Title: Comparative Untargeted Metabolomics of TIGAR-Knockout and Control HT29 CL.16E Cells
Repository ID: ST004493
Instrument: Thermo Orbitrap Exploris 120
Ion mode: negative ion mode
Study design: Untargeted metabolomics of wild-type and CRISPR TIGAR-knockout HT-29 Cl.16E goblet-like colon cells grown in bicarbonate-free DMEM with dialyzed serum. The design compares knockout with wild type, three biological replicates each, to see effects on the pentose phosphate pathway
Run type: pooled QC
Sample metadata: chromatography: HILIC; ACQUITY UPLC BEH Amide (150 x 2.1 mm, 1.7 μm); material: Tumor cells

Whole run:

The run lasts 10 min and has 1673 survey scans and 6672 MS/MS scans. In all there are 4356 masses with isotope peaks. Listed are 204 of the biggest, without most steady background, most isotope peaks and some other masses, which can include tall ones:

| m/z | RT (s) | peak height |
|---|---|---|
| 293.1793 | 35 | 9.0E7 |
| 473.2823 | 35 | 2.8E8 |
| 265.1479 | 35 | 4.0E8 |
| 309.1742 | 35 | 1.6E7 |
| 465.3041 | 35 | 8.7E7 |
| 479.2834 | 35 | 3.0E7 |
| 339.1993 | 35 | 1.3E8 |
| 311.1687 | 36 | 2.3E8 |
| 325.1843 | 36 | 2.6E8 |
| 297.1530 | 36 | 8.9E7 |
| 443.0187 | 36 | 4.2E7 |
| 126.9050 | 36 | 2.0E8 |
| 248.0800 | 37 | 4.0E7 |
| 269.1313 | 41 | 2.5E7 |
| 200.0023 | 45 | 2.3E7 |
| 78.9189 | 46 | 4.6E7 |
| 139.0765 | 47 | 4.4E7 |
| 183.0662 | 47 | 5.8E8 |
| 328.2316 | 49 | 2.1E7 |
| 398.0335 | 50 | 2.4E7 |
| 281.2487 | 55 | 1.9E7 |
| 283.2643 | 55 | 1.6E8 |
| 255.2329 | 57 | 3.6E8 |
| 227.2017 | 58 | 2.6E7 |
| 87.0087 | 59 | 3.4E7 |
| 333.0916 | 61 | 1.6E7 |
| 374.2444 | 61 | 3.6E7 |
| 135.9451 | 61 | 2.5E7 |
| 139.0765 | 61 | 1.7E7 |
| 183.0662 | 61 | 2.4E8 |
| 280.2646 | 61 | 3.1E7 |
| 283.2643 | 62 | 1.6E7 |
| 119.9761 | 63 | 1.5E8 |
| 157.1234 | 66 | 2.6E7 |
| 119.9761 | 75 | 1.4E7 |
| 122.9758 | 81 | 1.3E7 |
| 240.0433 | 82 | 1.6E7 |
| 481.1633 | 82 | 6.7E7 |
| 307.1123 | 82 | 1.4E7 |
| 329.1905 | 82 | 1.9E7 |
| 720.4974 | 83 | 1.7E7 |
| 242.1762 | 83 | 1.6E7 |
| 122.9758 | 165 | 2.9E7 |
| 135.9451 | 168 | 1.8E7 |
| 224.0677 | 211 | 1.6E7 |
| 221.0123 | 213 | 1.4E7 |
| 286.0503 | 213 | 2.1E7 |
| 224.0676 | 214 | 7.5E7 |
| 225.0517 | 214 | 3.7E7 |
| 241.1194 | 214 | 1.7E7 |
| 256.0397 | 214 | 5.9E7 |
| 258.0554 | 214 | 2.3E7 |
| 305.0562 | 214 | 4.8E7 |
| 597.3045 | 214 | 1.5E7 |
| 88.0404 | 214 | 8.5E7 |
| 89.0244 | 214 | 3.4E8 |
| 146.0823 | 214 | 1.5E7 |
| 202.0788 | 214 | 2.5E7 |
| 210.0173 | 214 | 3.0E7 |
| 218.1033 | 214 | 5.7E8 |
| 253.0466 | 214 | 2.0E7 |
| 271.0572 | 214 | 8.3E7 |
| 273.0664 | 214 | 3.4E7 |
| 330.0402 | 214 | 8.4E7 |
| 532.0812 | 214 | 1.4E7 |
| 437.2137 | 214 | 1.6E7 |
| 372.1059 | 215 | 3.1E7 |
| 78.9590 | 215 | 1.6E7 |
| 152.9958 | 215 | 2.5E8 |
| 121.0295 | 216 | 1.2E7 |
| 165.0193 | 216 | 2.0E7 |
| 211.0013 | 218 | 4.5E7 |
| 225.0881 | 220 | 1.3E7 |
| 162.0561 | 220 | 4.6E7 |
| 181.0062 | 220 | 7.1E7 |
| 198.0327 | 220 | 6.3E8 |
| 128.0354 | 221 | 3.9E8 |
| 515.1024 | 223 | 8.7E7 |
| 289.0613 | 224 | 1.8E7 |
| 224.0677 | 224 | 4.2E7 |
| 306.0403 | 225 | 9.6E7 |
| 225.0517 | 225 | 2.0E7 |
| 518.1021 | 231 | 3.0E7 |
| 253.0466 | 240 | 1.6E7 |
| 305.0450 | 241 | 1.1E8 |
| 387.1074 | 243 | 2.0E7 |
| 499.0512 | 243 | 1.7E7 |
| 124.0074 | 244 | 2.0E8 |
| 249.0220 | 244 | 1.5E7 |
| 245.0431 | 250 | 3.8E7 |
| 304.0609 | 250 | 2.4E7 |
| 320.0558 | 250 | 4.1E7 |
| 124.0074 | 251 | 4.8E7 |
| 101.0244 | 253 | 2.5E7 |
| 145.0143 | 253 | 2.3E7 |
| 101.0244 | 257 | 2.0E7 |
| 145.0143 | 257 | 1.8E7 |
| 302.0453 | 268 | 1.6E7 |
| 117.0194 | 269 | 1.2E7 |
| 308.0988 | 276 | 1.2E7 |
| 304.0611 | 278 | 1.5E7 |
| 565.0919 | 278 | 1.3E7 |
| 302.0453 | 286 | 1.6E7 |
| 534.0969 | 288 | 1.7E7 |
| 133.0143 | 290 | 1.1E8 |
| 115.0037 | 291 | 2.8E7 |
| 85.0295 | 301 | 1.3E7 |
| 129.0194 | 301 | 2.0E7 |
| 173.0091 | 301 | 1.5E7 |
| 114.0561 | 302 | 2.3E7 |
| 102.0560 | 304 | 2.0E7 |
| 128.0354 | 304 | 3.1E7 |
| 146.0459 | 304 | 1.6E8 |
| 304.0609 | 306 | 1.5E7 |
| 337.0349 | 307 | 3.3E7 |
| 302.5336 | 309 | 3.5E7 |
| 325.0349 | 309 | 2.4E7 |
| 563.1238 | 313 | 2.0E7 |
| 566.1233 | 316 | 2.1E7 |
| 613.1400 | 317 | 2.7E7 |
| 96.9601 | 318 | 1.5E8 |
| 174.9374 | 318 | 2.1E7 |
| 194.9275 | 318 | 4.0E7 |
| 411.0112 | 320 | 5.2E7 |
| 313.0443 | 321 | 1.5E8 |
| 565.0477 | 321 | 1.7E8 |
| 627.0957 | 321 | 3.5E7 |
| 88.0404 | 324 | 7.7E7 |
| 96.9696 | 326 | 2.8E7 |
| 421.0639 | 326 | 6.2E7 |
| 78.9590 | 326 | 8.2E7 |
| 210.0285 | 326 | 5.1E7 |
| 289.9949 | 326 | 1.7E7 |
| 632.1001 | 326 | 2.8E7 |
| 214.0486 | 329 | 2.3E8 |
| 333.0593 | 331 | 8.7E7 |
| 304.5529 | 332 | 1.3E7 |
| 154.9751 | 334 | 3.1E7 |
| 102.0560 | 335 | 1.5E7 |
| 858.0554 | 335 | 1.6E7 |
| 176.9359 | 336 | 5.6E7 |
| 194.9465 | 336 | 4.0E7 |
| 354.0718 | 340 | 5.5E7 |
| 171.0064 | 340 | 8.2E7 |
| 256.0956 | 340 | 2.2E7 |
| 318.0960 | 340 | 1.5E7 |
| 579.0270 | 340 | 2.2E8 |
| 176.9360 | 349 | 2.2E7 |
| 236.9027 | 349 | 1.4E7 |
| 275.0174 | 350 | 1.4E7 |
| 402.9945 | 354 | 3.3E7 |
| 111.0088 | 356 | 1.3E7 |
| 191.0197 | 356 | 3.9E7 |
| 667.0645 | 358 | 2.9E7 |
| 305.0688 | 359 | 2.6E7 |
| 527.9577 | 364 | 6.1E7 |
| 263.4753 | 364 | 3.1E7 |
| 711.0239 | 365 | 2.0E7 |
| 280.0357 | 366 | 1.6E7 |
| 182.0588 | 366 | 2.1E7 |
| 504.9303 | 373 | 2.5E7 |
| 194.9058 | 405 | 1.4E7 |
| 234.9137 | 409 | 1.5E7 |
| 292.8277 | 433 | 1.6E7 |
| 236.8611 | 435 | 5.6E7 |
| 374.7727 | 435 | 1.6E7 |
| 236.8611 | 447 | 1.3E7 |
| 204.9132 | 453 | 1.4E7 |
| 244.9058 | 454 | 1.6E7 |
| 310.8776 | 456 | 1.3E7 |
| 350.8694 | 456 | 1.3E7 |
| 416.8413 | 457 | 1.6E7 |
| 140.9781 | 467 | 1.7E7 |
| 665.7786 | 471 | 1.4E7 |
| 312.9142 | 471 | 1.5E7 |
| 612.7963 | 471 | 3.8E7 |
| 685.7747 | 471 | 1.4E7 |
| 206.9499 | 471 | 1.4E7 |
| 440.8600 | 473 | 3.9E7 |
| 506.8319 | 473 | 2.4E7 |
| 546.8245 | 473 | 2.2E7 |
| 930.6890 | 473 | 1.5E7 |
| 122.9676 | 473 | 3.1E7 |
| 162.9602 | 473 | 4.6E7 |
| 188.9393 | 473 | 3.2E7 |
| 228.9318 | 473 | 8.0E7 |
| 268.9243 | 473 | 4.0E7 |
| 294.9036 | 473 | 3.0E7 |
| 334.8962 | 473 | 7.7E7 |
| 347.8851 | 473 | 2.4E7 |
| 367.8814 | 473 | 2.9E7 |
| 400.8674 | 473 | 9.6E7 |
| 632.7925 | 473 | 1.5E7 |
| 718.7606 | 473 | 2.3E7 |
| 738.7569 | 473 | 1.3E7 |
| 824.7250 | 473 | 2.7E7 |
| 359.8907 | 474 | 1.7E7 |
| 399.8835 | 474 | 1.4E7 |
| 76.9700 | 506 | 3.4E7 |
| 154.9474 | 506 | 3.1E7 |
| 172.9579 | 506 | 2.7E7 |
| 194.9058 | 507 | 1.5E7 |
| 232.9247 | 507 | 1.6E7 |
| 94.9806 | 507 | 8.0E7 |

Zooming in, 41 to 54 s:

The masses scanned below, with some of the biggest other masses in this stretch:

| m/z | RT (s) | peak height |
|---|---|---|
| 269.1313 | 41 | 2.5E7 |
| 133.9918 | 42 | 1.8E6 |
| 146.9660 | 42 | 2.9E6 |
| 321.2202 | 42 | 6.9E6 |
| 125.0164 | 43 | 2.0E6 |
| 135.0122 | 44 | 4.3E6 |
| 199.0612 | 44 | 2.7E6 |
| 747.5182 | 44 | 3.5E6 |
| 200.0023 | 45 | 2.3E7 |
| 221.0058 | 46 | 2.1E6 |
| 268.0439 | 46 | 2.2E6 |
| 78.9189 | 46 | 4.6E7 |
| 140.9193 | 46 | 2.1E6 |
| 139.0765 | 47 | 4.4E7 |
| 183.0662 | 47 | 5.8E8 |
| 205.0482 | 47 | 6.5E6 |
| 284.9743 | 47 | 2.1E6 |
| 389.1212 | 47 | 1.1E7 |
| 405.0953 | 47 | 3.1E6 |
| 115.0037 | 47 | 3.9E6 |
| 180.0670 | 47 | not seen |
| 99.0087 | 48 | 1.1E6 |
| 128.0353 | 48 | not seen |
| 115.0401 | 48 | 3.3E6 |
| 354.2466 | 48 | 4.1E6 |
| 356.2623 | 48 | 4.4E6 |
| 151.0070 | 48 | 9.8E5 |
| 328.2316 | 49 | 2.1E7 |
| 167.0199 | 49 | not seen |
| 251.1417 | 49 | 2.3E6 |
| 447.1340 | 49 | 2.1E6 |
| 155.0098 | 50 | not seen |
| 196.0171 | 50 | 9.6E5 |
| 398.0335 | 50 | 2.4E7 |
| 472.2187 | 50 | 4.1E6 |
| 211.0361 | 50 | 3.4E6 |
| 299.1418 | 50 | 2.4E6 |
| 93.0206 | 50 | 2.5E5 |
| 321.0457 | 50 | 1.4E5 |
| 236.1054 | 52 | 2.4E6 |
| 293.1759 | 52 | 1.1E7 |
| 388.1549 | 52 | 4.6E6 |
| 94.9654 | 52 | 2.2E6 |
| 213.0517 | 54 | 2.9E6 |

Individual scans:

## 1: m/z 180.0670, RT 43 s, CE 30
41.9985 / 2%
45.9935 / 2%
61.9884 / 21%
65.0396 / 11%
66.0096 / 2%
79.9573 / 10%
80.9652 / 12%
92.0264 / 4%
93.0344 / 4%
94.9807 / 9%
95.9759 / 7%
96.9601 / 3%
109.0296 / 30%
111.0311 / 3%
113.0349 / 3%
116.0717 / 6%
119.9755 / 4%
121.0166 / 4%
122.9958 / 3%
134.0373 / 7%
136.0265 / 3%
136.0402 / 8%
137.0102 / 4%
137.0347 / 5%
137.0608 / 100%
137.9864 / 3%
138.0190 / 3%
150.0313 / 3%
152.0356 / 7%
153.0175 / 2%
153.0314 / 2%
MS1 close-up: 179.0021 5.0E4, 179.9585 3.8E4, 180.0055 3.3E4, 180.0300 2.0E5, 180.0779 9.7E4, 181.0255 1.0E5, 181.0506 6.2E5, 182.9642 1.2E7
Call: Best ion formula, uncertain: C9H10NO3-. (p = 0.77).
Fragment ions:
- 152.0356: C7H6NO3- (C2H4 lost)
- 137.0608: C8H9O2- (HNCO lost)
- 136.0402: C7H6NO2- (C2H4O lost)
- 109.0296: C6H5O2- (C3H5NO lost)
- 93.0344: C6H5O- (C3H5NO2 lost)
- 65.0396: C5H5- (C4H5NO3 lost)

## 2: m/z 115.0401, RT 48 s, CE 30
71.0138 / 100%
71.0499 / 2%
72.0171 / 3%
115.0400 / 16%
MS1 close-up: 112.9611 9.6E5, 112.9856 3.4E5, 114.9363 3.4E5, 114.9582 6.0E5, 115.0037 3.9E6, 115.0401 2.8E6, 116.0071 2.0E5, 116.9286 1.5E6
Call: Ion C5H7O3-, likely [M-H]- of C5H8O3; structure open. (p = 0.98).
Chance of each structure for C5H8O3 [M-H]-:
- 6% 3-ethenoxypropanoic acid, C=COCCC(=O)O
- 5% 3-hydroxycyclobutane-1-carboxylic acid, O=C(O)C1CC(O)C1
- 4% 4-methyloxetane-2-carboxylic acid, CC1CC(C(=O)O)O1
- 3% 3-hydroxy-2-methylidenebutanoic acid, C=C(C(=O)O)C(C)O
- 82% something else
Fragment ions:
- 115.0400: C5H7O3- precursor
- 71.0138: C3H3O2- (C2H4O lost)

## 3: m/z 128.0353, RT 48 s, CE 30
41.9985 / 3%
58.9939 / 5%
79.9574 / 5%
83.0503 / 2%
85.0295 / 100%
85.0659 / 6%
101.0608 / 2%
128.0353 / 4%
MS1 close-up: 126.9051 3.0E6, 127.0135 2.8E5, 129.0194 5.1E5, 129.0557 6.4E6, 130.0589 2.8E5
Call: Best ion formula, uncertain: C5H6NO3-. This scan alone may not settle the call. (p = 0.85).
Fragment ions:
- 128.0353: C5H6NO3- precursor
- 85.0295: C4H5O2- (HNCO lost)

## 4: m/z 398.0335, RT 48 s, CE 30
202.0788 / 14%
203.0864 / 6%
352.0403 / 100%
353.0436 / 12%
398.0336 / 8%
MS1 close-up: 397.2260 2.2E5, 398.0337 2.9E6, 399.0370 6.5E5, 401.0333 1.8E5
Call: Candidate ion formulas, none certain: C19H12NO7S-, score 0.13. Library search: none.

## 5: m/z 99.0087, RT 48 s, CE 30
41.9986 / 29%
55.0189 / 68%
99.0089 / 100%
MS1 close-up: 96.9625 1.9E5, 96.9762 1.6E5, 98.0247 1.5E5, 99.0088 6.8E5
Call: Ion C4H3O3-, likely [M-H]- of C4H4O3; structure open. (p = 0.99).
Chance of each structure for C4H4O3 [M-H]-:
- 17% Succinic anhydride, O=C1CCC(=O)O1
- 5% 4-oxobut-3-enoic acid, O=C=CCC(=O)O
- 4% 3-methyloxirene-2-carboxylic acid, CC1=C(C(=O)O)O1
- 4% 2H-oxete-3-carboxylic acid, O=C(O)C1=COC1
- 70% something else
Fragment ions:
- 99.0089: C4H3O3- precursor
- 55.0189: C3H3O- (CO2 lost)

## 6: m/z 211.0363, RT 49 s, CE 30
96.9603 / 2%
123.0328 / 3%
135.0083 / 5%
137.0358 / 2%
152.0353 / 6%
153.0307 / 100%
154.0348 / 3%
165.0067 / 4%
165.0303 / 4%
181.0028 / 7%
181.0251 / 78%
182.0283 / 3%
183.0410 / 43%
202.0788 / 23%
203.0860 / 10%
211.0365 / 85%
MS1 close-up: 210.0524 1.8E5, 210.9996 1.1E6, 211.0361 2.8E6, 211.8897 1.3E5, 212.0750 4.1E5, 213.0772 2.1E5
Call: Ion C8H7N2O5-, likely [M-H]- of C8H8N2O5; structure open. (p = 0.95).
Fragment ions:
- 211.0365: C8H7N2O5- precursor
- 183.0410: C7H7N2O4- (CO lost)
- 181.0251: C7H5N2O4- (CH2O lost)
- 153.0307: C6H5N2O3- (C2H2O2 lost)
- 152.0353: C7H6NO3- (CHNO2 lost)

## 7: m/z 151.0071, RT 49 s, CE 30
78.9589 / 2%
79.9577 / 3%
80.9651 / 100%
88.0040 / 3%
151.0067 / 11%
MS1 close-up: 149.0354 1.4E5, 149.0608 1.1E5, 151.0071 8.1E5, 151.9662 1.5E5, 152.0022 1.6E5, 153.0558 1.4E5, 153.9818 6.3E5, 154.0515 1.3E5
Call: [M-H]- of C4H8O4S, probably 3-oxobutane-1-sulfonic acid, CC(=O)CCS(=O)(=O)O. (p = 0.76). Likely class: Organic sulfonic acids and derivatives.
Chance of each structure for C4H8O4S [M-H]-:
- 76% 3-oxobutane-1-sulfonic acid, CC(=O)CCS(=O)(=O)O
- 24% something else
Fragment ions:
- 151.0067: C4H7O4S- precursor
- 80.9651: HO3S- (C4H6O lost)

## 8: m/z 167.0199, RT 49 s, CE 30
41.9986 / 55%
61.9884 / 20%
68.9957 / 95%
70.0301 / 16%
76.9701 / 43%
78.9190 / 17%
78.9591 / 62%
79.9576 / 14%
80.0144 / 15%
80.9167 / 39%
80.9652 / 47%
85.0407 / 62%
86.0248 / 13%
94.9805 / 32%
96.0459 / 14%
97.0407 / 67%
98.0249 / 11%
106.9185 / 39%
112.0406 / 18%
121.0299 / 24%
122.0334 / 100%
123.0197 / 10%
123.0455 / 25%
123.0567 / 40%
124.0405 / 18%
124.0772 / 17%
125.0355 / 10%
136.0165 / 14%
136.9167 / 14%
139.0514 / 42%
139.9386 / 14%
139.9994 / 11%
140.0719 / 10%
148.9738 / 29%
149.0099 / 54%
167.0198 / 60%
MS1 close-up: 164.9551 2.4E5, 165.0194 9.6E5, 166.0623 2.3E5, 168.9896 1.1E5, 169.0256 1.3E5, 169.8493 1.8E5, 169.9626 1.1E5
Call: Neutral losses: H2O to 149.0099. Low-mass fragments fit 123.0197 C5H3N2O2-, 112.0406 C5H6NO2-, 98.0249 C4H4NO2-, 96.0459 C5H6NO-. No confident formula. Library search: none.

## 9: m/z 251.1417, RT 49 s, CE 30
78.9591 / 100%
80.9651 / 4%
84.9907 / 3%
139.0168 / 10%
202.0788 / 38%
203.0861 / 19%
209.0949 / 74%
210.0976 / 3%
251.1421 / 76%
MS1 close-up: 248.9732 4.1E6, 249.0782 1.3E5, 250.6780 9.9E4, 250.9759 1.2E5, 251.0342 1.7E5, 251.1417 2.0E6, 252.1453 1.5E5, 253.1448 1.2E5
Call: Ion C11H24O4P-, likely [M-H]- of C11H25O4P; structure open. (p = 0.96).
Chance of each structure for C11H25O4P [M-H]-:
- 17% octyl propan-2-yl hydrogen phosphate, CCCCCCCCOP(=O)(O)OC(C)C
- 6% CCCCC(CC)COP(=O)(O)OC(C)C (in silico)
- 77% something else
Fragment ions:
- 251.1421: C11H24O4P- precursor
- 209.0949: C8H18O4P- (C3H6 lost)
- 139.0168: C3H8O4P- (C8H16 lost)
- 78.9591: O3P- (C11H24O lost)

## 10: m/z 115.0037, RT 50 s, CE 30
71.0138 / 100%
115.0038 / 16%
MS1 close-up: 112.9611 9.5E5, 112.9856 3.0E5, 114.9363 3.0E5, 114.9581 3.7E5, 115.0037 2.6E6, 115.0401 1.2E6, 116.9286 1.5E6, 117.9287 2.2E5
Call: Composition C4H3O4-; not identified further. (p = 1.00).
Fragment ions:
- 115.0038: C4H3O4- precursor
- 71.0138: C3H3O2- (CO2 lost)

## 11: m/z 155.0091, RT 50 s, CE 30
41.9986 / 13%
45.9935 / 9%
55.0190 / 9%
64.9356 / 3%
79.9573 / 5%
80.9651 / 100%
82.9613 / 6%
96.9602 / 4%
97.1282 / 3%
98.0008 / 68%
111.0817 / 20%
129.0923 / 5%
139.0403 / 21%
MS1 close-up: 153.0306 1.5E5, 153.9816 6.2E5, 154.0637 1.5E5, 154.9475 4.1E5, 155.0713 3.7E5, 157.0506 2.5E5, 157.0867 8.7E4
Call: Low-mass fragments fit 55.0190 C3H3O-. No confident formula. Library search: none.

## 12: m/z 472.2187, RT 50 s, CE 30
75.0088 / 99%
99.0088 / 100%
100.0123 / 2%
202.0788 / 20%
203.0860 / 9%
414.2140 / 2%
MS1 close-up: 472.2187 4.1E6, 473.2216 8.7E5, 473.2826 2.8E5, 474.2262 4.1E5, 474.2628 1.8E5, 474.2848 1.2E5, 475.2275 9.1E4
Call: Formula only (level 4): C22H35NO10, [M-H]-.
Fragment ions:
- 99.0088: C4H3O3-
- 75.0088: C2H3O3-

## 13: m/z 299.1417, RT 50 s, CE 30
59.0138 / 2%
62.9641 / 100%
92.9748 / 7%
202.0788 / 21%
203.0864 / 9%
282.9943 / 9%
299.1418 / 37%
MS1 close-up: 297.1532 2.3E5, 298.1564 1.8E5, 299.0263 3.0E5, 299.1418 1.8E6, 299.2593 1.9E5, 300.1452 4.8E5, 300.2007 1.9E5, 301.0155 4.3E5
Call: Candidate ion formulas, none certain: C15H24O4P-, score 0.79. The first would be C15H25O4P as [M-H]-. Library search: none.

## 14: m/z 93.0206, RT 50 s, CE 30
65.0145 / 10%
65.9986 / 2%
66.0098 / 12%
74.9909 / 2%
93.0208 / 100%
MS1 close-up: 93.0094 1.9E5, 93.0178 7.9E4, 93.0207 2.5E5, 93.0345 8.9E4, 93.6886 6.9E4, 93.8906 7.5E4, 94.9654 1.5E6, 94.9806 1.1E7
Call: Ion C3HN4-, likely [M-H]- of C3H2N4; structure open. The spectrum may be mixed.

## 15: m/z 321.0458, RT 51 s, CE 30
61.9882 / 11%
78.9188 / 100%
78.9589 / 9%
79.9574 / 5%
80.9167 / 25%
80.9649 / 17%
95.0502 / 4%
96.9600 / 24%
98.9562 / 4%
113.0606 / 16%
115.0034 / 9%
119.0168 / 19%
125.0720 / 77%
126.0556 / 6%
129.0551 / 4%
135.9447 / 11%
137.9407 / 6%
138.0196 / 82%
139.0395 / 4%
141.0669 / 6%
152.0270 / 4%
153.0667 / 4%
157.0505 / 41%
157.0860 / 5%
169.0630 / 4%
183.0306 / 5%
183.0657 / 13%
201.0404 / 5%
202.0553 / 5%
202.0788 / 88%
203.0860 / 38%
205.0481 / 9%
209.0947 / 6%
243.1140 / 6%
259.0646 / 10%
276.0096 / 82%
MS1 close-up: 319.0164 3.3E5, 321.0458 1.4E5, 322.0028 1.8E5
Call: Low-mass fragments fit 157.0505 C7H9O4-, 141.0669 C6H9N2O2-, 115.0034 C4H3O4-, 113.0606 C6H9O2-. No confident formula. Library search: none.

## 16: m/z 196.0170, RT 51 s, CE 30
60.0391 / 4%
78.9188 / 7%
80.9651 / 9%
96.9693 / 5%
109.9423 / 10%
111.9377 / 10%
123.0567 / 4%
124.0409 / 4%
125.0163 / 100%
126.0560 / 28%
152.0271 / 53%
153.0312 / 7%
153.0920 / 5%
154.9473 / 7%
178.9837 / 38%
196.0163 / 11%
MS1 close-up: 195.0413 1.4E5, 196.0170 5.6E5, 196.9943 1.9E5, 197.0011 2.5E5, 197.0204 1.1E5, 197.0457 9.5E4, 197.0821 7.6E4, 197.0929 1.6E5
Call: Best ion formula, uncertain: C9H7ClNO2-. (p = 0.65).
Fragment ions:
- 196.0163: C9H7ClNO2- precursor
- 152.0271: C8H7ClN- (CO2 lost)
- 125.0163: C7H6Cl- (C2HNO2 lost)
- 124.0409: C6H6NO2- (C3HCl lost)

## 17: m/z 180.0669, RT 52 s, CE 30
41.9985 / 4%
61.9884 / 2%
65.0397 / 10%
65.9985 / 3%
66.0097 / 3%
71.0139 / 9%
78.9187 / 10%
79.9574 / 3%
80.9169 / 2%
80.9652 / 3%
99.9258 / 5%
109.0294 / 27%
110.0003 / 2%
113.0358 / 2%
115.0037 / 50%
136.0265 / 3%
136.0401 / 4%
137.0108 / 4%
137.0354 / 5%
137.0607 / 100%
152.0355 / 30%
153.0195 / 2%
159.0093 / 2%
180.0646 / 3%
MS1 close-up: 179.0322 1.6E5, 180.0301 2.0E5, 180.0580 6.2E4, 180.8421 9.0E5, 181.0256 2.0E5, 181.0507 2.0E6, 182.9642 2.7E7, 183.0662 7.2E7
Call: Best ion formula, uncertain: C9H10NO3-. (p = 0.79).
Fragment ions:
- 180.0646: C9H10NO3- precursor
- 152.0355: C7H6NO3- (C2H4 lost)
- 137.0607: C8H9O2- (HNCO lost)
- 136.0401: C7H6NO2- (C2H4O lost)
- 109.0294: C6H5O2- (C3H5NO lost)
- 71.0139: C3H3O2- (C6H7NO lost)
- 65.0397: C5H5- (C4H5NO3 lost)

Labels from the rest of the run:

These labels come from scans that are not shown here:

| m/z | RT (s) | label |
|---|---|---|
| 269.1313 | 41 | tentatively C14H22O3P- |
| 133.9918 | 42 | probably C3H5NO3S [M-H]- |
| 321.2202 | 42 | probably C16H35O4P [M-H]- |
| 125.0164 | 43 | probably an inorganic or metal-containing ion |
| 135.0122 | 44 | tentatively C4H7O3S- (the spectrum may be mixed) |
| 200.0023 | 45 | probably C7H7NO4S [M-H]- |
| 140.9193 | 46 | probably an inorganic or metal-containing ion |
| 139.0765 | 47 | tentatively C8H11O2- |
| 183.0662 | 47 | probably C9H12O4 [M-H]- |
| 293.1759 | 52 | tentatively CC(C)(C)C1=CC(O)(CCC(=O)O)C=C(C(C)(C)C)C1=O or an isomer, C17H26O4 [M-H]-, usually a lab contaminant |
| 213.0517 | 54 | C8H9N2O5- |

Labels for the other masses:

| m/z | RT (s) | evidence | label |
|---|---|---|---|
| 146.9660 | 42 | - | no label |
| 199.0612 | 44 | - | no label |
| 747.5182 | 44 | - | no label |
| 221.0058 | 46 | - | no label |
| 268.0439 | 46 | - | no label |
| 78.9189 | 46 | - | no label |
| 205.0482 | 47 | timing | probably [M+Na-2H]- of the molecule that gives 183.0662 (C9H12O4) |
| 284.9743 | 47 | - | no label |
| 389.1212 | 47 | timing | probably [2M+Na-2H]- of the molecule that gives 183.0662 (C9H12O4) |
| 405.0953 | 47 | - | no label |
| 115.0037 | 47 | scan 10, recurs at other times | C4H3O4- (perhaps background, or a peak's tail) |
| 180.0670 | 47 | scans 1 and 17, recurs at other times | tentatively C9H10NO3- (not in the survey scan, so doubtful) (perhaps background, or a peak's tail) |
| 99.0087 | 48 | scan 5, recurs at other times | probably C4H4O3 [M-H]- (perhaps background, or a peak's tail) |
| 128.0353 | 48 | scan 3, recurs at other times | tentatively C5H6NO3- (not in the survey scan, so doubtful) (perhaps background, or a peak's tail) |
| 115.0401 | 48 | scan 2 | probably C5H8O3 [M-H]- |
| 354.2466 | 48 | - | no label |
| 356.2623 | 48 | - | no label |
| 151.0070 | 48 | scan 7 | likely 3-oxobutane-1-sulfonic acid, C4H8O4S [M-H]- |
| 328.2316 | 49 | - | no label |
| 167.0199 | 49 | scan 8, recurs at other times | no label (perhaps background, or a peak's tail) |
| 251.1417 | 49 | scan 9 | probably C11H25O4P [M-H]- |
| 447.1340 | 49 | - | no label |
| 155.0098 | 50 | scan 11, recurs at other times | no label (perhaps background, or a peak's tail) |
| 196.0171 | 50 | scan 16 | tentatively C9H7ClNO2- |
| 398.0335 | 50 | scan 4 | no label |
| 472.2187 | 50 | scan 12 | probably C22H35NO10 [M-H]- |
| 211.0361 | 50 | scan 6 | probably C8H8N2O5 [M-H]- |
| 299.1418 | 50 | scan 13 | no label |
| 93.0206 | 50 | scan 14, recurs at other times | probably C3H2N4 [M-H]- (the spectrum may be mixed) (perhaps background, or a peak's tail) |
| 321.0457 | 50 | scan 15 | no label |
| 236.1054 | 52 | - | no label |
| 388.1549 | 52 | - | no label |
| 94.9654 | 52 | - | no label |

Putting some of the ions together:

- At 47 s, 3 masses probably come from one molecule, C9H12O4: 183.0662 [M-H]-, 205.0482 [M+Na-2H]- and 389.1212 [2M+Na-2H]-.